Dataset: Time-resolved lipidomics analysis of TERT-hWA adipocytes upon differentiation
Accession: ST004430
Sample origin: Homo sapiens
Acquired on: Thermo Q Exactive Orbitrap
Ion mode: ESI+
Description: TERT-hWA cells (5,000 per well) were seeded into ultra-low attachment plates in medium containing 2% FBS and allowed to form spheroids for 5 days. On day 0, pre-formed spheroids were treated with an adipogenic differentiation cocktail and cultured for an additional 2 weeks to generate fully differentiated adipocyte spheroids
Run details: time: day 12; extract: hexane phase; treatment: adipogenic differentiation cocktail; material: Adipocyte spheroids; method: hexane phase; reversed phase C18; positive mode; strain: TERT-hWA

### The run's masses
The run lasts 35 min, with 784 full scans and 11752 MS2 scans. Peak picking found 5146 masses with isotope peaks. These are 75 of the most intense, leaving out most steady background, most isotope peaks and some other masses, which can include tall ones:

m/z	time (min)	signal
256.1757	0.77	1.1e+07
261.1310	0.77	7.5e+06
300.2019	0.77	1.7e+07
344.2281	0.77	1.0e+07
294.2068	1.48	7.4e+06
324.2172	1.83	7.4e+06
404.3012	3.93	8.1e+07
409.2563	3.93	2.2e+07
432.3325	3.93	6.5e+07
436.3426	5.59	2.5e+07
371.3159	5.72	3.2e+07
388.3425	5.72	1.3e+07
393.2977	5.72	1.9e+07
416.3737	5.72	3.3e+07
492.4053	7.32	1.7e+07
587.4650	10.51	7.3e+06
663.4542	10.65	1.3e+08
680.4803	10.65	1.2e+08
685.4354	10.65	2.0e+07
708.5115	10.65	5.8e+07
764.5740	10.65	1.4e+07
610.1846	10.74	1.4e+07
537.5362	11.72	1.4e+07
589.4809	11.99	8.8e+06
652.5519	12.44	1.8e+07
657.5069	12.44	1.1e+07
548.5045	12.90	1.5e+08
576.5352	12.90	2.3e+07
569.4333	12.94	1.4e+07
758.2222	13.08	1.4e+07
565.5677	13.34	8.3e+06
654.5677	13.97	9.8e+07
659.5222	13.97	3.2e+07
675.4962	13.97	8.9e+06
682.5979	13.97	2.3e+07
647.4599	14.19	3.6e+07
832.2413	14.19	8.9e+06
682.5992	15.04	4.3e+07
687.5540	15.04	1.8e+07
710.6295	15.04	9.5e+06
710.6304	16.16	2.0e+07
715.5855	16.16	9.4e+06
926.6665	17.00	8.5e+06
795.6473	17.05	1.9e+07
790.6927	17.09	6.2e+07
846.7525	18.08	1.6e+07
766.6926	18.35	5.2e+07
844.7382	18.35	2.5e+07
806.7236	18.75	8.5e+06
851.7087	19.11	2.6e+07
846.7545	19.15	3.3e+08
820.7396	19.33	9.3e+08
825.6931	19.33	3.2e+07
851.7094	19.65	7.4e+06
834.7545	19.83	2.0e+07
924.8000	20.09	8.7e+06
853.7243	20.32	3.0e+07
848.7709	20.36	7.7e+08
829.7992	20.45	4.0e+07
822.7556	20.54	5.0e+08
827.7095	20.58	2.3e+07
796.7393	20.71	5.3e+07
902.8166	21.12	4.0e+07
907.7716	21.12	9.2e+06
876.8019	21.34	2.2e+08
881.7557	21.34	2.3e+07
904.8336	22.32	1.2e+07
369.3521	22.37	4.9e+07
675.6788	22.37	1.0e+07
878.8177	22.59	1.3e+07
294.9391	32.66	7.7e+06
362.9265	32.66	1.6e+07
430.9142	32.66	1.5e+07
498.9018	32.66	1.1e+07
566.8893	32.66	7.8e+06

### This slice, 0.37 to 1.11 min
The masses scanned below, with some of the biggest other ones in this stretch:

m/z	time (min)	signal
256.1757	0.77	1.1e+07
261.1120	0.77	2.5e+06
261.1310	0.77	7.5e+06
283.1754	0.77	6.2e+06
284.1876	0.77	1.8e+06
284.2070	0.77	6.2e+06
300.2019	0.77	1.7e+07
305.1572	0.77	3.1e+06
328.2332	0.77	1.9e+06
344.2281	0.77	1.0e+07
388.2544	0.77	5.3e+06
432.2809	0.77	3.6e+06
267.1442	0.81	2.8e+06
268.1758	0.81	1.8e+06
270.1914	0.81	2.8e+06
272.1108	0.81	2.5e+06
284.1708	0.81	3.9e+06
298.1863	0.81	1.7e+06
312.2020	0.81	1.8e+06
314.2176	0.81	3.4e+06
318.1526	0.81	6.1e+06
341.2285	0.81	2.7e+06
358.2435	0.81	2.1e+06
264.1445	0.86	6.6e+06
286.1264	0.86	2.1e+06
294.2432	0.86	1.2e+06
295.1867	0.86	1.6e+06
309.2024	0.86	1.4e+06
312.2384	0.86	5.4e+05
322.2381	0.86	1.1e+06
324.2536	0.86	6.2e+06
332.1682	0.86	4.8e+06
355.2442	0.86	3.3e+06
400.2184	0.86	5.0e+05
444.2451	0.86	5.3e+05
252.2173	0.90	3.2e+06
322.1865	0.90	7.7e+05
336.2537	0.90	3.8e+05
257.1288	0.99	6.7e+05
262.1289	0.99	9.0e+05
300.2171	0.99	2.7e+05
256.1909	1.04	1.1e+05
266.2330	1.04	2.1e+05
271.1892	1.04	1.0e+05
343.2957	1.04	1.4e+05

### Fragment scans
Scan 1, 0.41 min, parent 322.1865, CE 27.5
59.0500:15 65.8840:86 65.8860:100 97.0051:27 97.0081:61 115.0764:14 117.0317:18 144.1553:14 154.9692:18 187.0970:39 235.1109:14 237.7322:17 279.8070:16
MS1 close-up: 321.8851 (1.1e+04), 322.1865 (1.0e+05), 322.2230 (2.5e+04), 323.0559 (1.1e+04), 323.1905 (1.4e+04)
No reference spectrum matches. No confident formula. Small ions: 115.0764 C6H11O2+, 59.0500 C3H7O+.

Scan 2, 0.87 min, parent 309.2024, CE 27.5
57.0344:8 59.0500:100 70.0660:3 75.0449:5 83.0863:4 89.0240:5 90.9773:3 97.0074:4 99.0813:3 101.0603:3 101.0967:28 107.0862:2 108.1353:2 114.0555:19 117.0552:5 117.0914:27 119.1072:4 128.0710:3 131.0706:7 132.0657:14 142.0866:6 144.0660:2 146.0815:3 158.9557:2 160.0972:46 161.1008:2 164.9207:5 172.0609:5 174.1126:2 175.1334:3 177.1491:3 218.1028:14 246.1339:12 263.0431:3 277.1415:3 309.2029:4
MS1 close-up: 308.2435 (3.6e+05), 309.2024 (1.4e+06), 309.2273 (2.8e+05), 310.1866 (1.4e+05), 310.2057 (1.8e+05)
Ion formula C13H29N2O6+; adduct and structure open. This ion alone may not settle the call.
Peak assignments:
m/z 57.0344 C3H5O+
m/z 59.0500 C3H7O+
m/z 75.0449 C3H7O2+
m/z 89.0240 C3H5O3+
m/z 101.0967 C6H13O+
m/z 114.0555 C5H8NO2+
m/z 117.0552 C5H9O3+ loss of C8H20N2O3
m/z 117.0914 C6H13O2+ loss of C7H16N2O4
m/z 131.0706 C6H11O3+ loss of C7H18N2O3
m/z 132.0657 C5H10NO3+ loss of C8H19NO3
m/z 142.0866 C7H12NO2+
m/z 160.0972 C7H14NO3+ loss of C6H15NO3
m/z 246.1339 C11H20NO5+
m/z 309.2029 C13H29N2O6+ (precursor)

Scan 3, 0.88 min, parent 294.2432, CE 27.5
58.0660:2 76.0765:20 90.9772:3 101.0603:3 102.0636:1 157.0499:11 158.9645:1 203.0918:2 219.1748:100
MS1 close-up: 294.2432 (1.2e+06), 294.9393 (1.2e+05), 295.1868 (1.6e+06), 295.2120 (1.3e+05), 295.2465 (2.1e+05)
Likely formula C18H31NO2 ([M+H]+, ion C18H32NO2+).
Peak assignments:
m/z 76.0765 C3H10NO+
m/z 219.1748 C15H23O+ loss of C3H9NO

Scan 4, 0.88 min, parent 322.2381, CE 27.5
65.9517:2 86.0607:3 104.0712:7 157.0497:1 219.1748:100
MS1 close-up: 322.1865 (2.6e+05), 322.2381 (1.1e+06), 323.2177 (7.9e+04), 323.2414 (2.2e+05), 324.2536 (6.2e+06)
Ion formula C19H32NO3+; adduct and structure open.
Peak assignments:
m/z 104.0712 C4H10NO2+
m/z 219.1748 C15H23O+ loss of C4H9NO2

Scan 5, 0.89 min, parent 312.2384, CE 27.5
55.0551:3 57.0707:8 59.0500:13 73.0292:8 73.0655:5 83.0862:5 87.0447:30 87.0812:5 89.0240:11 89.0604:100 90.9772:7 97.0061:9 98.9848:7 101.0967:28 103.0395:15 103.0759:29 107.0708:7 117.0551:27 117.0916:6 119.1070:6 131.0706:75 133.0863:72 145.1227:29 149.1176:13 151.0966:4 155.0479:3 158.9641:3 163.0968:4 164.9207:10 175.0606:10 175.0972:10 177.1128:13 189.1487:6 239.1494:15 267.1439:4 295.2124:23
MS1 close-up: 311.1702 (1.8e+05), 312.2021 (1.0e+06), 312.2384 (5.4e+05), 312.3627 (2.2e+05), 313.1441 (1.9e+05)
Likely formula C14H30O6 ([M+NH4]+, ion C14H34NO6+).
Peak assignments:
m/z 57.0707 C4H9+
m/z 59.0500 C3H7O+
m/z 73.0292 C3H5O2+
m/z 73.0655 C4H9O+
m/z 83.0862 C6H11+
m/z 87.0447 C4H7O2+
m/z 87.0812 C5H11O+
m/z 89.0240 C3H5O3+
m/z 89.0604 C4H9O2+
m/z 101.0967 C6H13O+
m/z 103.0395 C4H7O3+
m/z 103.0759 C5H11O2+
m/z 107.0708 C4H11O3+
m/z 117.0551 C5H9O3+
m/z 117.0916 C6H13O2+
m/z 119.1070 C6H15O2+ loss of C8H19NO4
m/z 131.0706 C6H11O3+
m/z 133.0863 C6H13O3+
m/z 145.1227 C8H17O2+
m/z 149.1176 C7H17O3+ loss of C7H17NO3
m/z 151.0966 C6H15O4+ loss of C8H19NO2
m/z 163.0968 C7H15O4+
m/z 239.1494 C10H23O6+ loss of C4H11N
m/z 295.2124 C14H31O6+ loss of NH3
Candidates for C14H30O6 [M+NH4]+, with the chance of each:
2-[2-[2-[2-(2-butoxyethoxy)ethoxy]ethoxy]ethoxy]ethanol, CCCCOCCOCCOCCOCCOCCO, p=44%
something else, p=56%

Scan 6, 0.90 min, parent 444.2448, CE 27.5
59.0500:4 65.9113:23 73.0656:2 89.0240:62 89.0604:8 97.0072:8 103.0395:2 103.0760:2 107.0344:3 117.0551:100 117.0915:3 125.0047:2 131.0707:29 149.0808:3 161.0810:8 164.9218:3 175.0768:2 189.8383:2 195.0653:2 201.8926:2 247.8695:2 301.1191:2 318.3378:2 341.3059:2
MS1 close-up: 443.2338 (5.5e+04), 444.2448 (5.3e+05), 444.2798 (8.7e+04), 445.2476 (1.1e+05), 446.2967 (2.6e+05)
Likely formula C18H34O11 ([M+NH4]+, ion C18H38NO11+). Likely class: Carboxylic acids and derivatives.
Peak assignments:
m/z 59.0500 C3H7O+
m/z 89.0240 C3H5O3+
m/z 89.0604 C4H9O2+
m/z 117.0551 C5H9O3+
m/z 131.0707 C6H11O3+
m/z 161.0810 C7H13O4+

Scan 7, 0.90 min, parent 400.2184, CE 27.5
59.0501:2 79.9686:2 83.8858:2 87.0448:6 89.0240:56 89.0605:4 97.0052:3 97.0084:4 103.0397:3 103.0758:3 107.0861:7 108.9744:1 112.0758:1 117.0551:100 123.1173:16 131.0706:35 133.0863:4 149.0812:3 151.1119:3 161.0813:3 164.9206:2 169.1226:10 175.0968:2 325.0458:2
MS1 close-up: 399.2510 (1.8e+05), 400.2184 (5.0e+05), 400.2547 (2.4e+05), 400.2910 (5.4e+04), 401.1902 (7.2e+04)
Likely formula C16H30O10 ([M+NH4]+, ion C16H34NO10+).
Peak assignments:
m/z 87.0448 C4H7O2+
m/z 89.0240 C3H5O3+
m/z 107.0861 C8H11+
m/z 117.0551 C5H9O3+
m/z 123.1173 C9H15+
m/z 131.0706 C6H11O3+
m/z 133.0863 C6H13O3+
m/z 169.1226 C10H17O2+
Candidates for C16H30O10 [M+NH4]+, with the chance of each:
CCOC(=O)OCCOCCOCCOCCOCCOC(=O)OCC (in silico), p=9%
COC(=O)COCCOCCOCCOCCOCCOCC(=O)OC, p=8%
something else, p=83%

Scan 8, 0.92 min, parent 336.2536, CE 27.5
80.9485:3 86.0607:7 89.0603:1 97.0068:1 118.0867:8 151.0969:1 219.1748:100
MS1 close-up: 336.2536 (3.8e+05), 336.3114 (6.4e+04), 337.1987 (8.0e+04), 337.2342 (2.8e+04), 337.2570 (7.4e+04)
Ion formula C20H34NO3+; adduct and structure open.
Peak assignments:
m/z 86.0607 C4H8NO+
m/z 118.0867 C5H12NO2+
m/z 219.1748 C15H23O+ loss of C5H11NO2

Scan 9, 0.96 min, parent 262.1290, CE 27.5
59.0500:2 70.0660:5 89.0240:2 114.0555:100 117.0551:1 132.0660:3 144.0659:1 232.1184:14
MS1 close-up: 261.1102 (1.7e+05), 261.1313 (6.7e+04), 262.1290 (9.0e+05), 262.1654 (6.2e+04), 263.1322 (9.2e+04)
Ion formula C11H20NO6+; adduct and structure open.
Peak assignments:
m/z 70.0660 C4H8N+ loss of C7H12O6
m/z 114.0555 C5H8NO2+ loss of C6H12O4
m/z 232.1184 C10H18NO5+ loss of CH2O

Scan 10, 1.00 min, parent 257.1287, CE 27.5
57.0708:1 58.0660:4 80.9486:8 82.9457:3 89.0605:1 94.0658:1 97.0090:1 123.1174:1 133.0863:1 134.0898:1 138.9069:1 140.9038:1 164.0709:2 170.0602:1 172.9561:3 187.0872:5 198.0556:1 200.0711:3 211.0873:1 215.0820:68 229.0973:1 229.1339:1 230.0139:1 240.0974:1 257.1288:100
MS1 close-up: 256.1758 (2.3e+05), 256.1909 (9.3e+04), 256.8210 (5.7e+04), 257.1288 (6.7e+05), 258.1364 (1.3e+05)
Ion formula C15H17N2O2+; adduct and structure open.
Peak assignments:
m/z 58.0660 C3H8N+ loss of C12H9NO2
m/z 187.0872 C11H11N2O+ loss of C4H6O
m/z 200.0711 C12H10NO2+ loss of C3H7N
m/z 215.0820 C12H11N2O2+ loss of C3H6
m/z 257.1288 C15H17N2O2+ (precursor)

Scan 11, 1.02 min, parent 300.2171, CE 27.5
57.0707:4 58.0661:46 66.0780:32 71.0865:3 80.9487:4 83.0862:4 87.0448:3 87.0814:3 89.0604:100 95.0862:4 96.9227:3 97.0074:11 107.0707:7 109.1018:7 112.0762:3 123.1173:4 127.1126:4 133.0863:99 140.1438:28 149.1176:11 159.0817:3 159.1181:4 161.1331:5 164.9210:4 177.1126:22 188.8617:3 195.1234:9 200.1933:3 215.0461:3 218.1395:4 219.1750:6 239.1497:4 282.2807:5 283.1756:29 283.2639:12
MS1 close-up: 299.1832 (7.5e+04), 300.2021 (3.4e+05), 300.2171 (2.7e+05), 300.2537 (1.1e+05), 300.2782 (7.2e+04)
Ion formula C16H30NO4+; adduct and structure open.
Peak assignments:
m/z 57.0707 C4H9+
m/z 83.0862 C6H11+
m/z 107.0707 C4H11O3+ loss of C12H19NO
m/z 109.1018 C8H13+ loss of C8H17NO4
m/z 123.1173 C9H15+ loss of C7H15NO4
m/z 149.1176 C7H17O3+ loss of C9H13NO
m/z 161.1331 C12H17+
m/z 218.1395 C10H20NO4+ loss of C6H10
m/z 219.1750 C15H23O+

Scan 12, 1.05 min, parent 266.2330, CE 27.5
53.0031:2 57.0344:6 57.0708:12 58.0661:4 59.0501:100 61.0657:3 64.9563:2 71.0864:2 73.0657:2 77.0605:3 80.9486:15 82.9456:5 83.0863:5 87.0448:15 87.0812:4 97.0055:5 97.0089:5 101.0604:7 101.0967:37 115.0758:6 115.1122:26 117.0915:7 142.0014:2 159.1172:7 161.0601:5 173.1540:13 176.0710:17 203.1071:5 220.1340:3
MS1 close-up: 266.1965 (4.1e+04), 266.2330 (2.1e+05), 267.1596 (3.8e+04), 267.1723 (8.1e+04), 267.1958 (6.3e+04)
Likely formula C13H28O4 ([M+NH4]+, ion C13H32NO4+).
Peak assignments:
m/z 57.0344 C3H5O+
m/z 57.0708 C4H9+
m/z 59.0501 C3H7O+
m/z 83.0863 C6H11+
m/z 87.0448 C4H7O2+
m/z 101.0604 C5H9O2+
m/z 101.0967 C6H13O+
m/z 115.0758 C6H11O2+
m/z 115.1122 C7H15O+
m/z 117.0915 C6H13O2+
m/z 173.1540 C10H21O2+
Candidates for C13H28O4 [M+NH4]+, with the chance of each:
Tri(propylene glycol) butyl ether, CCCCOCC(C)OCC(C)OCC(C)O, p=16%
3-[3-(3-butoxypropoxy)propoxy]propan-1-ol, CCCCOCCCOCCCOCCCO, p=14%
2-[2-(2-butoxypropoxy)propoxy]propan-1-ol, CCCCOC(C)COC(C)COC(C)CO, p=3%
something else, p=67%

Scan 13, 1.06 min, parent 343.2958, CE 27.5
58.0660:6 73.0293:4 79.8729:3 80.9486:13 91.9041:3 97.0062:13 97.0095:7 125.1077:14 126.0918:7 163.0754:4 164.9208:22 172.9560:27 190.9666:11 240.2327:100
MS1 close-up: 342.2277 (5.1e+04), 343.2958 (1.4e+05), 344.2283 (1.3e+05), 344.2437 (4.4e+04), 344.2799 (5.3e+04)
Ion formula C19H39N2O3+; adduct and structure open.
Peak assignments:
m/z 58.0660 C3H8N+
m/z 125.1077 C7H13N2+
m/z 126.0918 C7H12NO+
m/z 163.0754 C10H11O2+
m/z 240.2327 C15H30NO+ loss of C4H9NO2

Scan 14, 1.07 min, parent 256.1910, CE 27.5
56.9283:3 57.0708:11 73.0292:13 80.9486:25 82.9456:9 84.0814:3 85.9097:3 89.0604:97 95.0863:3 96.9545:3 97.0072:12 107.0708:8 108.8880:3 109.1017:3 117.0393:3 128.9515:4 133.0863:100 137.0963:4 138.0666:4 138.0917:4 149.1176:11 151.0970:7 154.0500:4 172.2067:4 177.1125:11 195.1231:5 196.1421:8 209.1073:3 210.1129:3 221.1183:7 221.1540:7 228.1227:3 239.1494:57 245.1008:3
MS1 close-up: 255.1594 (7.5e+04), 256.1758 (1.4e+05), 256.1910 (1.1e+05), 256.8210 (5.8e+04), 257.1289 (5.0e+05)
Ion formula C14H26NO3+; adduct and structure open.
Peak assignments:
m/z 57.0708 C4H9+ loss of C10H17NO3
m/z 73.0292 C3H5O2+ loss of C11H21NO
m/z 107.0708 C4H11O3+ loss of C10H15N
m/z 149.1176 C7H17O3+ loss of C7H9N
m/z 172.2067 C11H26N+ loss of C3O3
m/z 221.1540 C14H21O2+ loss of H2O + NH3

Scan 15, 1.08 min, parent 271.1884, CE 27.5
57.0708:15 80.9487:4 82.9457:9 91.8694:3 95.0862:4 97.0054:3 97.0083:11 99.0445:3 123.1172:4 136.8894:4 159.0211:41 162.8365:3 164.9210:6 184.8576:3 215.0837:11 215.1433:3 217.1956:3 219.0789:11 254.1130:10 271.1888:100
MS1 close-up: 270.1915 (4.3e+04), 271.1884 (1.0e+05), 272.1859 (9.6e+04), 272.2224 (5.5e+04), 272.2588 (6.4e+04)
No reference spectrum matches. No confident formula. The spectrum may be mixed.

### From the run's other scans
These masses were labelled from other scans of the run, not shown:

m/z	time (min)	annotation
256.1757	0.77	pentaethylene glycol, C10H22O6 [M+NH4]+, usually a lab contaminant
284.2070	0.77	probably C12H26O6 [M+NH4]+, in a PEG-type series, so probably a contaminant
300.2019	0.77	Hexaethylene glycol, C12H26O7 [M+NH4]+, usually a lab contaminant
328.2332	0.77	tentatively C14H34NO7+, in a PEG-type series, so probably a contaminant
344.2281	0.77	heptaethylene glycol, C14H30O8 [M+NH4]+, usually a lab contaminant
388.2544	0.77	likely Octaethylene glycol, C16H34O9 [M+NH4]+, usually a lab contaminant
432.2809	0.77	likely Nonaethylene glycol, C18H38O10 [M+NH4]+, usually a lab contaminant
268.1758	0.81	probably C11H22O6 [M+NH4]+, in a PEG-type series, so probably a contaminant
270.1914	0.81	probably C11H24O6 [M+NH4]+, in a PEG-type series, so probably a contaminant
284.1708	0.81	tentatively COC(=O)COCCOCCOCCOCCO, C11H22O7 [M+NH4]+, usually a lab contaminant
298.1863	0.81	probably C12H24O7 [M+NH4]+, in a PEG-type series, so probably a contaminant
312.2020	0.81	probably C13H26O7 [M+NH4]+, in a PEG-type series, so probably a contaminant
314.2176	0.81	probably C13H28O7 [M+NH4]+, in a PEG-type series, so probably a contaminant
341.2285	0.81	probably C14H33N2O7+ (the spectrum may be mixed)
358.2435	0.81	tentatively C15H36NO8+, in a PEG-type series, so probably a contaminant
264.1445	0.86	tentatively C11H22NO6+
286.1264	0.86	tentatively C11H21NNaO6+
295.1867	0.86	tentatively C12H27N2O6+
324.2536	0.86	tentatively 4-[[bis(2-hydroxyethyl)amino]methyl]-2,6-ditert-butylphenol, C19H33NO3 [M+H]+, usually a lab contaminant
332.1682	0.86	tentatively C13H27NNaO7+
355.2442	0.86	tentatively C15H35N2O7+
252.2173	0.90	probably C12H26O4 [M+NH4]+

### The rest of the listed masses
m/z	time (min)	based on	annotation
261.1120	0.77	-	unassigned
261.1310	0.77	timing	probably [M+Na]+ of the molecule that gives 256.1757 (pentaethylene glycol), usually a lab contaminant
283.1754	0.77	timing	probably [M+H]+ of the molecule that gives 300.2019 (Hexaethylene glycol), usually a lab contaminant
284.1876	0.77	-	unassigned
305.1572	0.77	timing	probably [M+Na]+ of the molecule that gives 300.2019 (Hexaethylene glycol), usually a lab contaminant
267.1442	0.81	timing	probably [M+H]+ of the molecule that gives 284.1708 (tentatively COC(=O)COCCOCCOCCOCCO), usually a lab contaminant
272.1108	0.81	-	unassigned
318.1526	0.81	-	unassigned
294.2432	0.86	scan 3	probably C18H31NO2 [M+H]+
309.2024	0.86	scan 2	probably C13H29N2O6+
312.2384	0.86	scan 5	probably C14H30O6 [M+NH4]+
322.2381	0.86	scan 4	C19H32NO3+
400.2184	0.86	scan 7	probably C16H30O10 [M+NH4]+
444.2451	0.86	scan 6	probably C18H34O11 [M+NH4]+
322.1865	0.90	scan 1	unassigned
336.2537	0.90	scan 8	C20H34NO3+
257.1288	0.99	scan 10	C15H17N2O2+
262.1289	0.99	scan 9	C11H20NO6+
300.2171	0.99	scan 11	C16H30NO4+
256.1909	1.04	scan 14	C14H26NO3+
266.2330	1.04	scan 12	probably C13H28O4 [M+NH4]+
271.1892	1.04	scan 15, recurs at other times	unassigned (perhaps background, or a peak's tail)
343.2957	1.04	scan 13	C19H39N2O3+

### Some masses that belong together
- At 0.77 min, 3 masses probably come from one molecule, Hexaethylene glycol (C12H26O7), usually a lab contaminant: 300.2019 [M+NH4]+, 283.1754 [M+H]+ and 305.1572 [M+Na]+.
- At 0.77 min, 2 masses probably come from one molecule, pentaethylene glycol (C10H22O6), usually a lab contaminant: 256.1757 [M+NH4]+ and 261.1310 [M+Na]+.
- At 0.81 min, 2 masses probably come from one molecule, tentatively COC(=O)COCCOCCOCCOCCO (C11H22O7), usually a lab contaminant: 284.1708 [M+NH4]+ and 267.1442 [M+H]+.